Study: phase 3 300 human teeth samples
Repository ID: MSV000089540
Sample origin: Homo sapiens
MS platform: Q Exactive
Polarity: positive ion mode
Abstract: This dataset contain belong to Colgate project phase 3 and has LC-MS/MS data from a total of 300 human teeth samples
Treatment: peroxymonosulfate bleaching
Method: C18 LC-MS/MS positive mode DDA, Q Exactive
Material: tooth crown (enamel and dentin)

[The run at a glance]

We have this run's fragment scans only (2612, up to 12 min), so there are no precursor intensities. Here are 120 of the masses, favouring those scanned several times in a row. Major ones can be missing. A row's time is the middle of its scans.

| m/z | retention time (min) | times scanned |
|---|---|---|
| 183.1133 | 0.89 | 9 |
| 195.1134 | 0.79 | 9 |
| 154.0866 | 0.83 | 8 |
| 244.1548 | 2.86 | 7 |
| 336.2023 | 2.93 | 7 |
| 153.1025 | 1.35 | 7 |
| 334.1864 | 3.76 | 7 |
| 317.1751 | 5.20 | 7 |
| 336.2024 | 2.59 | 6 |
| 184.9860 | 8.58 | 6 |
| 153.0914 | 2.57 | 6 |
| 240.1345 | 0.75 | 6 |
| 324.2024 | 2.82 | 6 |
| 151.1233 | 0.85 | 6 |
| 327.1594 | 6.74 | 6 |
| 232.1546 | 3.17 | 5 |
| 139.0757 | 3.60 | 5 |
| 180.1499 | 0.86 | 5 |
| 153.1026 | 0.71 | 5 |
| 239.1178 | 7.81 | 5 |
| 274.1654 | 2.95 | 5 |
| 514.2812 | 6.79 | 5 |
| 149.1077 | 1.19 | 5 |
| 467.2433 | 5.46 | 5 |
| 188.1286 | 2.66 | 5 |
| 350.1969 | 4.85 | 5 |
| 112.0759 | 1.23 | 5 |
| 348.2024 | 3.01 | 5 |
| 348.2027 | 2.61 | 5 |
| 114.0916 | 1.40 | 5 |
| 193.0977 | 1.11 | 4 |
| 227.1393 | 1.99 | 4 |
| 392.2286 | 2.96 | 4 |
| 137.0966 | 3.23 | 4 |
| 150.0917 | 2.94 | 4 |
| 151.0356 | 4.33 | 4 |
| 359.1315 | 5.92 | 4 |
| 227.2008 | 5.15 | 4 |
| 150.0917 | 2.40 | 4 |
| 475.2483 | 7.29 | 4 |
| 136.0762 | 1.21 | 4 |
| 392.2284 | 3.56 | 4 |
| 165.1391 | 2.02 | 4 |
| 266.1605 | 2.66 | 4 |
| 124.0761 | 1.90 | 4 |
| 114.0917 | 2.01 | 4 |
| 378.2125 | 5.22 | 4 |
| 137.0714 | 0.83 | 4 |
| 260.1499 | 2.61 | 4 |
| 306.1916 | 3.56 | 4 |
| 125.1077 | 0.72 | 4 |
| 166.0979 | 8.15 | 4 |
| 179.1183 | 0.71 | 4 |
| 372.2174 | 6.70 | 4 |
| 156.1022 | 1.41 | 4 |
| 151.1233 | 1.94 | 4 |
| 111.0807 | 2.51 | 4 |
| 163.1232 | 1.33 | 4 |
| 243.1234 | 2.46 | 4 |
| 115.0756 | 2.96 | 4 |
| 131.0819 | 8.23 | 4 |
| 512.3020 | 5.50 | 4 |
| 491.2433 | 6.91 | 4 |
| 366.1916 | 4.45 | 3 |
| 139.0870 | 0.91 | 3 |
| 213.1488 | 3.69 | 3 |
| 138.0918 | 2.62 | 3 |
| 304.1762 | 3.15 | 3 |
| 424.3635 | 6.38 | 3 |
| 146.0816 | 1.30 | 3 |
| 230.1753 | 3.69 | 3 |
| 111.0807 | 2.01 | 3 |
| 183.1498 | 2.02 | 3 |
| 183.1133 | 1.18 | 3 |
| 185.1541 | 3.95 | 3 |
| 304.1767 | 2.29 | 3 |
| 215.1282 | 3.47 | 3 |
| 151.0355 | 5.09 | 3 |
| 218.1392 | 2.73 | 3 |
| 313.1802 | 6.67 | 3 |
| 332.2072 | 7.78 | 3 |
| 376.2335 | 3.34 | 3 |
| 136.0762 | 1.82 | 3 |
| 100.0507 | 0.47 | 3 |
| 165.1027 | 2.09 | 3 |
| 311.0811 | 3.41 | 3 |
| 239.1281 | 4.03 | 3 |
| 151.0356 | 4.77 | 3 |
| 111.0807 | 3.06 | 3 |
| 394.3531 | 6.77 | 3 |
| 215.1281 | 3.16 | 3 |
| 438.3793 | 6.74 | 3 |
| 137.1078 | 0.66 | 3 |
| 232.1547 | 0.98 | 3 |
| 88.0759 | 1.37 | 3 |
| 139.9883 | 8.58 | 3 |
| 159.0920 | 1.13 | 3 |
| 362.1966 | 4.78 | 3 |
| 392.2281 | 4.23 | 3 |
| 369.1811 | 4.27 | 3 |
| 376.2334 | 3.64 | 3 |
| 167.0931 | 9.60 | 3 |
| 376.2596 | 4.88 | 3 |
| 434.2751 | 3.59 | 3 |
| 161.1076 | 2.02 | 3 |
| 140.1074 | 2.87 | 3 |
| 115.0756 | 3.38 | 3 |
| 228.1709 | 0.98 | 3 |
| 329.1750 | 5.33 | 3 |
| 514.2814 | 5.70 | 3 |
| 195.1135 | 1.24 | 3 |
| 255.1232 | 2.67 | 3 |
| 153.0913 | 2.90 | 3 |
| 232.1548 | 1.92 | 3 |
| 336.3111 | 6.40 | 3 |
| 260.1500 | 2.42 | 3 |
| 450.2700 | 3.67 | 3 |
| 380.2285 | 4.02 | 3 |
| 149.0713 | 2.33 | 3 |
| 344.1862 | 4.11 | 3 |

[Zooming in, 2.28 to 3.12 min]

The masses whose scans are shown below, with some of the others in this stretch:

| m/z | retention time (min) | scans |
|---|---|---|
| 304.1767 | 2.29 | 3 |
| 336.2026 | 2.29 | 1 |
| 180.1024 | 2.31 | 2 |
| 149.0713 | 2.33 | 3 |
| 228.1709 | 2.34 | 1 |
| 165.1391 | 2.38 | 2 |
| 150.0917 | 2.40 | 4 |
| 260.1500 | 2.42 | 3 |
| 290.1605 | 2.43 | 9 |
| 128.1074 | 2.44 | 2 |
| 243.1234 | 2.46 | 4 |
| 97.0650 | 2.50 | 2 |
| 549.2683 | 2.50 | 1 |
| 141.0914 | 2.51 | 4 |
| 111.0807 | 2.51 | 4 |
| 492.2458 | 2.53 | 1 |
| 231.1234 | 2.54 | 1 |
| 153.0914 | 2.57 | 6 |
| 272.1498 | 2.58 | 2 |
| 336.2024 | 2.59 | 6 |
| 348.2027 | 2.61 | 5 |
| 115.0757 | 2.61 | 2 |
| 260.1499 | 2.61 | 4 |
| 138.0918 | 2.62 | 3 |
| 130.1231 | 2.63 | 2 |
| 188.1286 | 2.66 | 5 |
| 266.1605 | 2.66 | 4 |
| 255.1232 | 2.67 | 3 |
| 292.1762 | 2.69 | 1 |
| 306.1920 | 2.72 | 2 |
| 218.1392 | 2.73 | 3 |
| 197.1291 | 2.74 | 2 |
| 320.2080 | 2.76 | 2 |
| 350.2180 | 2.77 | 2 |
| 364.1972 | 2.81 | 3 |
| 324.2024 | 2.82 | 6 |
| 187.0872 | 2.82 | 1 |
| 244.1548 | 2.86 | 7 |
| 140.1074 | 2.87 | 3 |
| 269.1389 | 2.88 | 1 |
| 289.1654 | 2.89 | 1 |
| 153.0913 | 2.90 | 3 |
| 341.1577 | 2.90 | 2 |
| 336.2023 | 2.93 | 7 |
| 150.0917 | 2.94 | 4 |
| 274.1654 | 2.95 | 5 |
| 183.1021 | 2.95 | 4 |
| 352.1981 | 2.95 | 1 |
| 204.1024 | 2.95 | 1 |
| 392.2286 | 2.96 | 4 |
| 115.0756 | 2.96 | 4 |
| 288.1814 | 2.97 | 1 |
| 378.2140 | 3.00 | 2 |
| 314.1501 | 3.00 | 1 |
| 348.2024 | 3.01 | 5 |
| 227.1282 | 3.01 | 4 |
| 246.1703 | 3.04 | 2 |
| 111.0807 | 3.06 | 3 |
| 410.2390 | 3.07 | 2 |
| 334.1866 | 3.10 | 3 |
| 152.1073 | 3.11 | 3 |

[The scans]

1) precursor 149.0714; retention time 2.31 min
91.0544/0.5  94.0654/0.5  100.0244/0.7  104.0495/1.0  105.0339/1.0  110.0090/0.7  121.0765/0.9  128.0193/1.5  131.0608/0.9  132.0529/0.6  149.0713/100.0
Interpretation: Likely formula C8H8N2O ([M+H]+, ion C8H9N2O+). Estimated probability 0.87.
Peak assignments:
149.0713: precursor
131.0608: C8H7N2+ (H2O lost)
121.0765: C7H9N2+ (CO lost)
105.0339: C7H5O+ (CH4N2 lost)
104.0495: C7H6N+ (CH3NO lost)
94.0654: C6H8N+ (C2HNO lost)
91.0544: C7H7+ (CH2N2O lost)

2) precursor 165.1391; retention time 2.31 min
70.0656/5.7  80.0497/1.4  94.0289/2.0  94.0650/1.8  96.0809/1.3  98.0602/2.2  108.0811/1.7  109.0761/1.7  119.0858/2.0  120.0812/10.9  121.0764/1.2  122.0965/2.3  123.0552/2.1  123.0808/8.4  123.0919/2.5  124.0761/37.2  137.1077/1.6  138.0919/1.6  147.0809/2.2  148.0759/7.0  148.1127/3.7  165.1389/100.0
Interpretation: Best ion formula, uncertain: C10H17N2+.

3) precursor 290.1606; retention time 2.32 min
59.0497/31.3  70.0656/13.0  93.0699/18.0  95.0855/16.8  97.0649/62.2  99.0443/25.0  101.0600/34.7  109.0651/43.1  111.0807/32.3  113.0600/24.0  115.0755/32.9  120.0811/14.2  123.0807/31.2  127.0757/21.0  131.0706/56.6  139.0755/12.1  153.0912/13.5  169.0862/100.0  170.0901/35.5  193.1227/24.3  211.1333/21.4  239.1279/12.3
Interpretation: Likely formula C13H20O6 ([M+NH4]+, ion C13H24NO6+). Estimated probability 0.85.
Peak assignments:
211.1333: C12H19O3+ (CH5NO3 lost)
193.1227: C12H17O2+
169.0862: C9H13O3+
153.0912: C9H13O2+
139.0755: C8H11O2+
131.0706: C6H11O3+
127.0757: C7H11O2+
115.0755: C6H11O2+
113.0600: C6H9O2+
111.0807: C7H11O+
109.0651: C7H9O+
101.0600: C5H9O2+
99.0443: C5H7O2+
97.0649: C6H9O+
95.0855: C7H11+
93.0699: C7H9+
59.0497: C3H7O+

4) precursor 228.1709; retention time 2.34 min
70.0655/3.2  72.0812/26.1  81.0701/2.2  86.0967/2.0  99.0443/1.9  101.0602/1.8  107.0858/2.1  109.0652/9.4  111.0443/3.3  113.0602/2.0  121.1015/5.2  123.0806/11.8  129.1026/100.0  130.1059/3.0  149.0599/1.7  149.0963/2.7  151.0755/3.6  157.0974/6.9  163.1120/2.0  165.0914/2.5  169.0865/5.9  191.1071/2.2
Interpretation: Best ion formula, uncertain: C11H22N3O2+. Estimated probability 0.76. Class: Carboxylic acids and derivatives.
Peak assignments:
157.0974: C7H13N2O2+ (C4H9N lost)
129.1026: C6H13N2O+ (C5H9NO lost)
121.1015: C9H13+
109.0652: C7H9O+
72.0812: C4H10N+

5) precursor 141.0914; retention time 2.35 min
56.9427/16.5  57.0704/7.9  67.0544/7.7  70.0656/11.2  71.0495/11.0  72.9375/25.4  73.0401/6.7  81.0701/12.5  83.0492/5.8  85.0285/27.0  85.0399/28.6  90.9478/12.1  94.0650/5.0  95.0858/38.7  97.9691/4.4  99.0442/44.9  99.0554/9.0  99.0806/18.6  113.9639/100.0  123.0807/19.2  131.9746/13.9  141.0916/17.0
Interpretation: Losses from the precursor: C2H2O to 99.0806, C3H6 to 99.0442, CH2O2 to 95.0858, C4H8 to 85.0285. Fragments with one fitting formula: 99.0806 C6H11O+, 99.0554 C4H7N2O+, 99.0442 C5H7O2+, 95.0858 C7H11+, 94.0650 C6H8N+, 85.0399 C3H5N2O+, 85.0285 C4H5O2+, 83.0492 C5H7O+, 81.0701 C6H9+, 73.0401 C2H5N2O+, 71.0495 C4H7O+, 70.0656 C4H8N+, 67.0544 C5H7+, 57.0704 C4H9+. Formula: undetermined. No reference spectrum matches.

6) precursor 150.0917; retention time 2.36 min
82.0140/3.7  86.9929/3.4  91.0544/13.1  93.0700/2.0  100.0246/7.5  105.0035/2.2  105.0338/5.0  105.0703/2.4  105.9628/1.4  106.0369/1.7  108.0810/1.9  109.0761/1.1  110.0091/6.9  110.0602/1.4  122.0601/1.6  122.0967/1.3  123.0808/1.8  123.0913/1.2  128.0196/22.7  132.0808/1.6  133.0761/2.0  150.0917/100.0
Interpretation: The ion is C9H12NO+.

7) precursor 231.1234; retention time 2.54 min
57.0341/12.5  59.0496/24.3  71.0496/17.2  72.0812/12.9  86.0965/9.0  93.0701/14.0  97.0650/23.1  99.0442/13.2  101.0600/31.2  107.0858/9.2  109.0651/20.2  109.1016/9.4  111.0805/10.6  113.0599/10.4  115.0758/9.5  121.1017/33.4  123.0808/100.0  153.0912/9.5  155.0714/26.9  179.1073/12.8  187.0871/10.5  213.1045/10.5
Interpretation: Best ion formula, uncertain: C11H19O5+. Estimated probability 0.62.
Peak assignments:
155.0714: C8H11O3+ (C3H8O2 lost)
153.0912: C9H13O2+ (C2H6O3 lost)
121.1017: C9H13+
115.0758: C6H11O2+
113.0599: C6H9O2+
111.0805: C7H11O+
109.1016: C8H13+
109.0651: C7H9O+
107.0858: C8H11+
101.0600: C5H9O2+
99.0442: C5H7O2+
97.0650: C6H9O+
93.0701: C7H9+
71.0496: C4H7O+
59.0496: C3H7O+
57.0341: C3H5O+

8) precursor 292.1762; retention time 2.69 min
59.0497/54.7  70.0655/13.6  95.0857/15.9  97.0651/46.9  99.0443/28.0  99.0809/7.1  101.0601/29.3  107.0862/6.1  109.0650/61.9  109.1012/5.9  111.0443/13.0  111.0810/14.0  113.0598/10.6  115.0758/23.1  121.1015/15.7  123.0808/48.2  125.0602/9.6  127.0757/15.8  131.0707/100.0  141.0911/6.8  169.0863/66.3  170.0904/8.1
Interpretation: Likely formula C13H22O6 ([M+NH4]+, ion C13H26NO6+). Estimated probability 0.80.
Peak assignments:
141.0911: C8H13O2+
131.0707: C6H11O3+
127.0757: C7H11O2+
125.0602: C7H9O2+
121.1015: C9H13+
115.0758: C6H11O2+
113.0598: C6H9O2+
111.0810: C7H11O+
111.0443: C6H7O2+
109.1012: C8H13+
109.0650: C7H9O+
107.0862: C8H11+
101.0601: C5H9O2+
99.0809: C6H11O+
99.0443: C5H7O2+
97.0651: C6H9O+
95.0857: C7H11+
59.0497: C3H7O+

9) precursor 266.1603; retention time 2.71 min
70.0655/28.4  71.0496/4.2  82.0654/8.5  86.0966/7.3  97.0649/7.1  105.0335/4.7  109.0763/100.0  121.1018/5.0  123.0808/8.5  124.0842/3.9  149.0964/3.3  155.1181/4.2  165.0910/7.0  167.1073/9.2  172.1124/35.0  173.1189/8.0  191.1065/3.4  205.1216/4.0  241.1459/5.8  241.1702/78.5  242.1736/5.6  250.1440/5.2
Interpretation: The ion is C11H24NO6+. A better scan would help confirm this. Much of the strong signal is not assigned to this ion.

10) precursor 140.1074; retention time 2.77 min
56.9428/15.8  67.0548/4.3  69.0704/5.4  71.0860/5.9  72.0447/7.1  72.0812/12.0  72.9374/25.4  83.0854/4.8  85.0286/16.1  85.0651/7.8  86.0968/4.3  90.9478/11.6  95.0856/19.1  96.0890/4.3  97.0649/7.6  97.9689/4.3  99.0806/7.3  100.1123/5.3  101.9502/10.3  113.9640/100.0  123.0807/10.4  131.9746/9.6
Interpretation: Best ion formula, uncertain: C8H14NO+. Much of the strong signal is not assigned to this ion.

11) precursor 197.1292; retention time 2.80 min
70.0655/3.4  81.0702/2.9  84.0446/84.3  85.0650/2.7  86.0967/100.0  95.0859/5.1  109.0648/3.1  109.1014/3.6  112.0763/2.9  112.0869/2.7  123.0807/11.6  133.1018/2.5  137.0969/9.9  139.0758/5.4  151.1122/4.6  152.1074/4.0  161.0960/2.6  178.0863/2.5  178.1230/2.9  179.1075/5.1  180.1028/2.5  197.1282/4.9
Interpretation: Best ion formula, uncertain: C10H17N2O2+. A better scan would help confirm this. Estimated probability 0.69.
Peak assignments:
197.1282: precursor
139.0758: C8H11O2+ (C2H6N2 lost)
137.0969: C9H13O+ (CH4N2O lost)
95.0859: C7H11+
86.0967: C5H12N+
84.0446: C4H6NO+

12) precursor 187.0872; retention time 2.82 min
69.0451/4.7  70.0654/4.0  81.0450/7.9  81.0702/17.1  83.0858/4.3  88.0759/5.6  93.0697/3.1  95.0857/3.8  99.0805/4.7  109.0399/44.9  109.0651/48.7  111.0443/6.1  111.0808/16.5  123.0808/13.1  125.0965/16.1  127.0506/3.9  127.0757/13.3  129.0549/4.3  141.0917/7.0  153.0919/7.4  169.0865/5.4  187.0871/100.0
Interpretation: Likely formula C11H10N2O ([M+H]+, ion C11H11N2O+).

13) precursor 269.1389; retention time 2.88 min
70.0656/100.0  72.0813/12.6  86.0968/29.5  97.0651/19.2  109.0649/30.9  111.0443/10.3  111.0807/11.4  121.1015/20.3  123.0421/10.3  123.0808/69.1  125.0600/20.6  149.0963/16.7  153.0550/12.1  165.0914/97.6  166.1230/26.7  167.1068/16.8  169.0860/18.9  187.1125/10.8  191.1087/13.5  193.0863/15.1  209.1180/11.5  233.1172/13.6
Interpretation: Losses from the precursor: 2 H2O to 233.1172, C2H4O2 to 209.1180. Fragments with one fitting formula: 166.1230 C10H16NO+, 153.0550 C8H9O3+, 149.0963 C10H13O+, 125.0600 C7H9O2+, 121.1015 C9H13+, 111.0807 C7H11O+, 111.0443 C6H7O2+, 109.0649 C7H9O+, 97.0651 C6H9O+, 86.0968 C5H12N+, 72.0813 C4H10N+, 70.0656 C4H8N+. Commonly read as 86.0968 (leucine or isoleucine immonium), 70.0656 (proline immonium), though other structures fit. Formula: undetermined. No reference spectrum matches.

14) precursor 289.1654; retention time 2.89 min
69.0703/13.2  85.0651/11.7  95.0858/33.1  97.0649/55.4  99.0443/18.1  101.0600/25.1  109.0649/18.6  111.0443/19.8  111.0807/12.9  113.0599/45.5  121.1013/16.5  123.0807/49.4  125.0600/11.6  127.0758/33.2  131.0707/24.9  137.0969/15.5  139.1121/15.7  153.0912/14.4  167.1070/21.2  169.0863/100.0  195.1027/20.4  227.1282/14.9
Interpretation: Fragments with one fitting formula: 139.1121 C9H15O+, 137.0969 C9H13O+, 131.0707 C6H11O3+, 127.0758 C7H11O2+, 125.0600 C7H9O2+, 121.1013 C9H13+, 113.0599 C6H9O2+, 111.0807 C7H11O+, 111.0443 C6H7O2+, 109.0649 C7H9O+, 101.0600 C5H9O2+, 99.0443 C5H7O2+, 97.0649 C6H9O+, 95.0858 C7H11+, 85.0651 C5H9O+, 69.0703 C5H9+. Formula: undetermined. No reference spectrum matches.

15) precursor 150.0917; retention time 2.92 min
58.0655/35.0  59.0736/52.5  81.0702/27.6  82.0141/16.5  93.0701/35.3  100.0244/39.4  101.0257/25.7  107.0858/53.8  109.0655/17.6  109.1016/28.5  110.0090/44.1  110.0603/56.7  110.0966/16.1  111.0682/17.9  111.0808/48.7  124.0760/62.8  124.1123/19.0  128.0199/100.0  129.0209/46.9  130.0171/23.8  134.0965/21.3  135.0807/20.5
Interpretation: The ion is C9H12NO+. Estimated probability 0.93.
Peak assignments:
124.0760: C7H10NO+ (C2H2 lost)
111.0808: C7H11O+ (C2HN lost)
110.0603: C6H8NO+ (C3H4 lost)
109.0655: C7H9O+ (C2H3N lost)
107.0858: C8H11+ (HNCO lost)
93.0701: C7H9+ (C2H3NO lost)
81.0702: C6H9+ (C3H3NO lost)
58.0655: C3H8N+ (C6H4O lost)

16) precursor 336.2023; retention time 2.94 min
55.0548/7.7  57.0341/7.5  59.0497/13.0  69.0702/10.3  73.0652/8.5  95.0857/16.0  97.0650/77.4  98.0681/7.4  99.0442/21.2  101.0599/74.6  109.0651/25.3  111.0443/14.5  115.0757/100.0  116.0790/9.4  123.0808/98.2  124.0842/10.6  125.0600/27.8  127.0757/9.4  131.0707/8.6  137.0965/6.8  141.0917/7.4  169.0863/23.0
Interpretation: Likely formula C15H26O7 ([M+NH4]+, ion C15H30NO7+). Estimated probability 0.88.
Peak assignments:
169.0863: C9H13O3+
141.0917: C8H13O2+
137.0965: C9H13O+
131.0707: C6H11O3+
127.0757: C7H11O2+
125.0600: C7H9O2+
115.0757: C6H11O2+
111.0443: C6H7O2+
109.0651: C7H9O+
101.0599: C5H9O2+
99.0442: C5H7O2+
97.0650: C6H9O+
95.0857: C7H11+
73.0652: C4H9O+
69.0702: C5H9+
59.0497: C3H7O+
57.0341: C3H5O+
55.0548: C4H7+

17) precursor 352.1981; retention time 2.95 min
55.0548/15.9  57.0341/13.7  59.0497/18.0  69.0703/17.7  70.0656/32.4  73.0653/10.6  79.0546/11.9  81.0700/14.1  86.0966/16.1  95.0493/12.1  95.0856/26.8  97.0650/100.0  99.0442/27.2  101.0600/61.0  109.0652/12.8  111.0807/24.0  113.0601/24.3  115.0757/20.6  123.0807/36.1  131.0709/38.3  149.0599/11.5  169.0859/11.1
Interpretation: The ion is C15H30NO8+. Estimated probability 0.95.
Peak assignments:
169.0859: C9H13O3+
149.0599: C9H9O2+
131.0709: C6H11O3+
115.0757: C6H11O2+
113.0601: C6H9O2+
111.0807: C7H11O+
109.0652: C7H9O+
101.0600: C5H9O2+
99.0442: C5H7O2+
97.0650: C6H9O+
95.0856: C7H11+
95.0493: C6H7O+
81.0700: C6H9+
79.0546: C6H7+
73.0653: C4H9O+
69.0703: C5H9+
59.0497: C3H7O+
57.0341: C3H5O+
55.0548: C4H7+

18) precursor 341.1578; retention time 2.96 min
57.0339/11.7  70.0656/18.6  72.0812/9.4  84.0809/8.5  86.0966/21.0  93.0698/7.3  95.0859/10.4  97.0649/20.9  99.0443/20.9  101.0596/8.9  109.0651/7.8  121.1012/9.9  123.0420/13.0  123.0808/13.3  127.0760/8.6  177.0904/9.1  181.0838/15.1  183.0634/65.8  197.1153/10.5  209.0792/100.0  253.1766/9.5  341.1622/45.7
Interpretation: Elutes with scan 16, and the two masses fit one molecule, C15H26O7, as [M+NH4]+ there and [M+Na]+ here. Going by this scan only: Fragments with one fitting formula: 127.0760 C7H11O2+, 121.1012 C9H13+, 109.0651 C7H9O+, 101.0596 C5H9O2+, 99.0443 C5H7O2+, 97.0649 C6H9O+, 95.0859 C7H11+, 93.0698 C7H9+, 86.0966 C5H12N+, 84.0809 C5H10N+, 72.0812 C4H10N+, 70.0656 C4H8N+, 57.0339 C3H5O+. Commonly read as 86.0966 (leucine or isoleucine immonium), 70.0656 (proline immonium), though other structures fit. Formula: undetermined. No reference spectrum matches.

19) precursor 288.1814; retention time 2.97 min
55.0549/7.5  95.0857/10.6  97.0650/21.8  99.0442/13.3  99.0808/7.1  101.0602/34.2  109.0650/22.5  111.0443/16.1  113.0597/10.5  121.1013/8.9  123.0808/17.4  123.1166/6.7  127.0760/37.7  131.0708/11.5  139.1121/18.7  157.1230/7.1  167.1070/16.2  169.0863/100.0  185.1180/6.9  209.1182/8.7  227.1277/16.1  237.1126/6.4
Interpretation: Likely formula C14H22O5 ([M+NH4]+, ion C14H26NO5+). Estimated probability 0.76.
Peak assignments:
227.1277: C12H19O4+ (C2H7NO lost)
209.1182: C12H17O3+
185.1180: C10H17O3+
169.0863: C9H13O3+
167.1070: C10H15O2+
157.1230: C9H17O2+
139.1121: C9H15O+
131.0708: C6H11O3+
127.0760: C7H11O2+
123.1166: C9H15+
121.1013: C9H13+
113.0597: C6H9O2+
111.0443: C6H7O2+
109.0650: C7H9O+
101.0602: C5H9O2+
99.0808: C6H11O+
99.0442: C5H7O2+
97.0650: C6H9O+
95.0857: C7H11+
55.0549: C4H7+

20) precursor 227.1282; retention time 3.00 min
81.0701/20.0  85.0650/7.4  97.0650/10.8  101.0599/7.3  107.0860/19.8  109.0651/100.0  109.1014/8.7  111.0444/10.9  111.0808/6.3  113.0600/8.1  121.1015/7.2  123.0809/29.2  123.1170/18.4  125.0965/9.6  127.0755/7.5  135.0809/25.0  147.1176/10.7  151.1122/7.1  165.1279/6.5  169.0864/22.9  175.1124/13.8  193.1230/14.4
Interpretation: Likely formula C12H18O4 ([M+H]+, ion C12H19O4+). Estimated probability 0.87.
Peak assignments:
169.0864: C9H13O3+ (C3H6O lost)
165.1279: C11H17O+ (CH2O3 lost)
151.1122: C10H15O+ (C2H4O3 lost)
147.1176: C11H15+ (CH4O4 lost)
135.0809: C9H11O+ (C3H8O3 lost)
127.0755: C7H11O2+
125.0965: C8H13O+
123.1170: C9H15+
121.1015: C9H13+
113.0600: C6H9O2+
111.0808: C7H11O+
111.0444: C6H7O2+
109.1014: C8H13+
109.0651: C7H9O+
107.0860: C8H11+
101.0599: C5H9O2+
97.0650: C6H9O+
85.0650: C5H9O+
81.0701: C6H9+

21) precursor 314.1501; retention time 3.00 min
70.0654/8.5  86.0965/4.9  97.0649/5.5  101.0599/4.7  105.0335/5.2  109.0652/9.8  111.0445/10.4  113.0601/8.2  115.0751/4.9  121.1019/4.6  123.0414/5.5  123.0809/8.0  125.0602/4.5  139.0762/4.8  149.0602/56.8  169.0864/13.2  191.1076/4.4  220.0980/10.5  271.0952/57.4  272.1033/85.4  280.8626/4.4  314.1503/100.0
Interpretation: Losses from the precursor: C3H6 to 272.1033. Tentative formulas, best first: C17H20N3O3+ 0.84. Top candidate: [M+H]+ of C17H19N3O3. Under C17H20N3O3+: fragment formulas: 272.1033 C14H14N3O3+, 220.0980 C12H14NO3+, 191.1076 C12H15O2+, 169.0864 C9H13O3+, 149.0602 C9H9O2+, 139.0762 C8H11O2+, 125.0602 C7H9O2+, 121.1019 C9H13+, 115.0751 C6H11O2+, 113.0601 C6H9O2+, 111.0445 C6H7O2+, 109.0652 C7H9O+, 105.0335 C7H5O+, 101.0599 C5H9O2+, 97.0649 C6H9O+, 86.0965 C5H12N+, 70.0654 C4H8N+. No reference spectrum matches.

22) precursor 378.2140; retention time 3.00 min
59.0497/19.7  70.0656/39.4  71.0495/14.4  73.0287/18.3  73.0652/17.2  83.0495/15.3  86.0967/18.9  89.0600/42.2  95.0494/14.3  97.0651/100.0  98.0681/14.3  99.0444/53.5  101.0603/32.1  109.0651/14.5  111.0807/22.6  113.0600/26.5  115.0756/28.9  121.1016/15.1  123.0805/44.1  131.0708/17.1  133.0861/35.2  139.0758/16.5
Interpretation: The ion is C17H32NO8+. A better scan would help confirm this. Estimated probability 0.92.
Peak assignments:
139.0758: C8H11O2+
133.0861: C6H13O3+
131.0708: C6H11O3+
121.1016: C9H13+
115.0756: C6H11O2+
113.0600: C6H9O2+
111.0807: C7H11O+
109.0651: C7H9O+
101.0603: C5H9O2+
99.0444: C5H7O2+
97.0651: C6H9O+
95.0494: C6H7O+
89.0600: C4H9O2+
83.0495: C5H7O+
73.0652: C4H9O+
73.0287: C3H5O2+
71.0495: C4H7O+
59.0497: C3H7O+

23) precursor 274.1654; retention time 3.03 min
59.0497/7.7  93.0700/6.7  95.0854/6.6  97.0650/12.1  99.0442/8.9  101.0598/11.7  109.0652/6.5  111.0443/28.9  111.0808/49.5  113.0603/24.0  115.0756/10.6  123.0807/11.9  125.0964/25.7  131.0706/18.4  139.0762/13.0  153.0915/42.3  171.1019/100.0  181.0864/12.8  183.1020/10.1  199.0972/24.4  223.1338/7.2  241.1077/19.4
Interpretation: Likely formula C13H20O5 ([M+NH4]+, ion C13H24NO5+). Estimated probability 0.97.
Peak assignments:
199.0972: C10H15O4+ (C3H9NO lost)
183.1020: C10H15O3+ (C3H9NO2 lost)
181.0864: C10H13O3+
171.1019: C9H15O3+
153.0915: C9H13O2+
139.0762: C8H11O2+
131.0706: C6H11O3+
125.0964: C8H13O+
115.0756: C6H11O2+
113.0603: C6H9O2+
111.0808: C7H11O+
111.0443: C6H7O2+
109.0652: C7H9O+
101.0598: C5H9O2+
99.0442: C5H7O2+
97.0650: C6H9O+
95.0854: C7H11+
93.0700: C7H9+
59.0497: C3H7O+

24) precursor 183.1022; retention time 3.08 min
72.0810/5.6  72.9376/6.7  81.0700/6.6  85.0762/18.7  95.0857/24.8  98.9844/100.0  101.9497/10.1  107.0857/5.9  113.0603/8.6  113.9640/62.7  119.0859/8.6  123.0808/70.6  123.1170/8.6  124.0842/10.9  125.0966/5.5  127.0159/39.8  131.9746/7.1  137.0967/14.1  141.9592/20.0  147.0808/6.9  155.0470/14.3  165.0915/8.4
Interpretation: Likely formula C10H14O3 ([M+H]+, ion C10H15O3+). Much of the strong signal is not assigned to this ion.

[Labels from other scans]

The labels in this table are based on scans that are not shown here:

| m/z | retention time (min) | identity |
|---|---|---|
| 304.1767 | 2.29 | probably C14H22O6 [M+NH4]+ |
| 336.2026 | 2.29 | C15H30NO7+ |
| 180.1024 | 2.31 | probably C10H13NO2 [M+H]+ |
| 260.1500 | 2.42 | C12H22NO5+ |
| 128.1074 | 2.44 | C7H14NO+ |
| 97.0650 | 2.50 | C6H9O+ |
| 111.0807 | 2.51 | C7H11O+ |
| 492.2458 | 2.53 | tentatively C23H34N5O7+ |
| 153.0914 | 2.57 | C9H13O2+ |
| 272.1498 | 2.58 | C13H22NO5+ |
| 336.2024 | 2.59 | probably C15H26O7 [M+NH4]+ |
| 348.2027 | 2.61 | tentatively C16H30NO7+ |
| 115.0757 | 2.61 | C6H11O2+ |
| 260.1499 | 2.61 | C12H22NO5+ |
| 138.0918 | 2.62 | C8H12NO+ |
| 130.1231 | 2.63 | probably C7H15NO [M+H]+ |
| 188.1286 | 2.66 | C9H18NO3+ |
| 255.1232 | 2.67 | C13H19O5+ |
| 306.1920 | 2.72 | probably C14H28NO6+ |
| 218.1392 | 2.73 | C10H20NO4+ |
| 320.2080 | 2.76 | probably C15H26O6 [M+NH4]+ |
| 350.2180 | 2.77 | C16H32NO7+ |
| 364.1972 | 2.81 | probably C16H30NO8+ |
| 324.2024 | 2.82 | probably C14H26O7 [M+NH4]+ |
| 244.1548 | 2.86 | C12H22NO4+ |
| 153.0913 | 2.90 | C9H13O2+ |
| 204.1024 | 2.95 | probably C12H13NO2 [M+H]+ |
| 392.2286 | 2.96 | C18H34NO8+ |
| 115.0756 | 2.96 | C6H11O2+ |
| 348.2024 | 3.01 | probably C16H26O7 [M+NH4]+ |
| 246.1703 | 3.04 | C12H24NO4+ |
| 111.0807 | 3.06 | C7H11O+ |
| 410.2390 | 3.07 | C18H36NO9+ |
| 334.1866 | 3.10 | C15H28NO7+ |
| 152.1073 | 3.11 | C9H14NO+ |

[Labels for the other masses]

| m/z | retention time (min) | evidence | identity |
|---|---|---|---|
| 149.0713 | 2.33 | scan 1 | probably C8H8N2O [M+H]+ |
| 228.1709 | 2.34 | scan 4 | tentatively C11H22N3O2+ |
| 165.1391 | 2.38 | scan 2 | tentatively C10H17N2+ |
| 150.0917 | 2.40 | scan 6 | probably C9H12NO+ |
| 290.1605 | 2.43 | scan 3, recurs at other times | probably C13H20O6 [M+NH4]+ (perhaps background, or a peak's tail) |
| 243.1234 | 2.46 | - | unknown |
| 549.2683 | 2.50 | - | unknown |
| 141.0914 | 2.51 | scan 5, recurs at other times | unknown (perhaps background, or a peak's tail) |
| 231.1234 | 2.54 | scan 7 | tentatively C11H19O5+ |
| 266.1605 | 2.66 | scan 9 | probably C11H24NO6+ (the spectrum may be mixed) |
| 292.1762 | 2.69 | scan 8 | probably C13H22O6 [M+NH4]+ |
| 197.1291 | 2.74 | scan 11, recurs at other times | tentatively C10H17N2O2+ (perhaps background, or a peak's tail) |
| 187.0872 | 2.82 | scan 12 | probably C11H10N2O [M+H]+ |
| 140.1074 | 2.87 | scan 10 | tentatively C8H14NO+ (the spectrum may be mixed) |
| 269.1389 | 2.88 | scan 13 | unknown |
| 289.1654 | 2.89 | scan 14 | unknown |
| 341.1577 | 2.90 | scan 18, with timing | probably [M+Na]+ of the molecule that gives 336.2023 (C15H26O7) |
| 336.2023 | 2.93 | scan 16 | probably C15H26O7 [M+NH4]+ |
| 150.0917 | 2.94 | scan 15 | C9H12NO+ |
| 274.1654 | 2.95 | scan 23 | probably C13H20O5 [M+NH4]+ |
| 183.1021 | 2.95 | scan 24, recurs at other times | probably C10H14O3 [M+H]+ (the spectrum may be mixed) (perhaps background, or a peak's tail) |
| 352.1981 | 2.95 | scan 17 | C15H30NO8+ |
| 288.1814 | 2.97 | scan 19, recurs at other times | probably C14H22O5 [M+NH4]+ (perhaps background, or a peak's tail) |
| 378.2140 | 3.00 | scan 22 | probably C17H32NO8+ |
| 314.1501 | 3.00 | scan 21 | unknown |
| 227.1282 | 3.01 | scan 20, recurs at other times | probably C12H18O4 [M+H]+ (perhaps background, or a peak's tail) |

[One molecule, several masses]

- At 2.93 min, 2 masses probably come from one molecule, C15H26O7: 336.2023 [M+NH4]+ and 341.1577 [M+Na]+.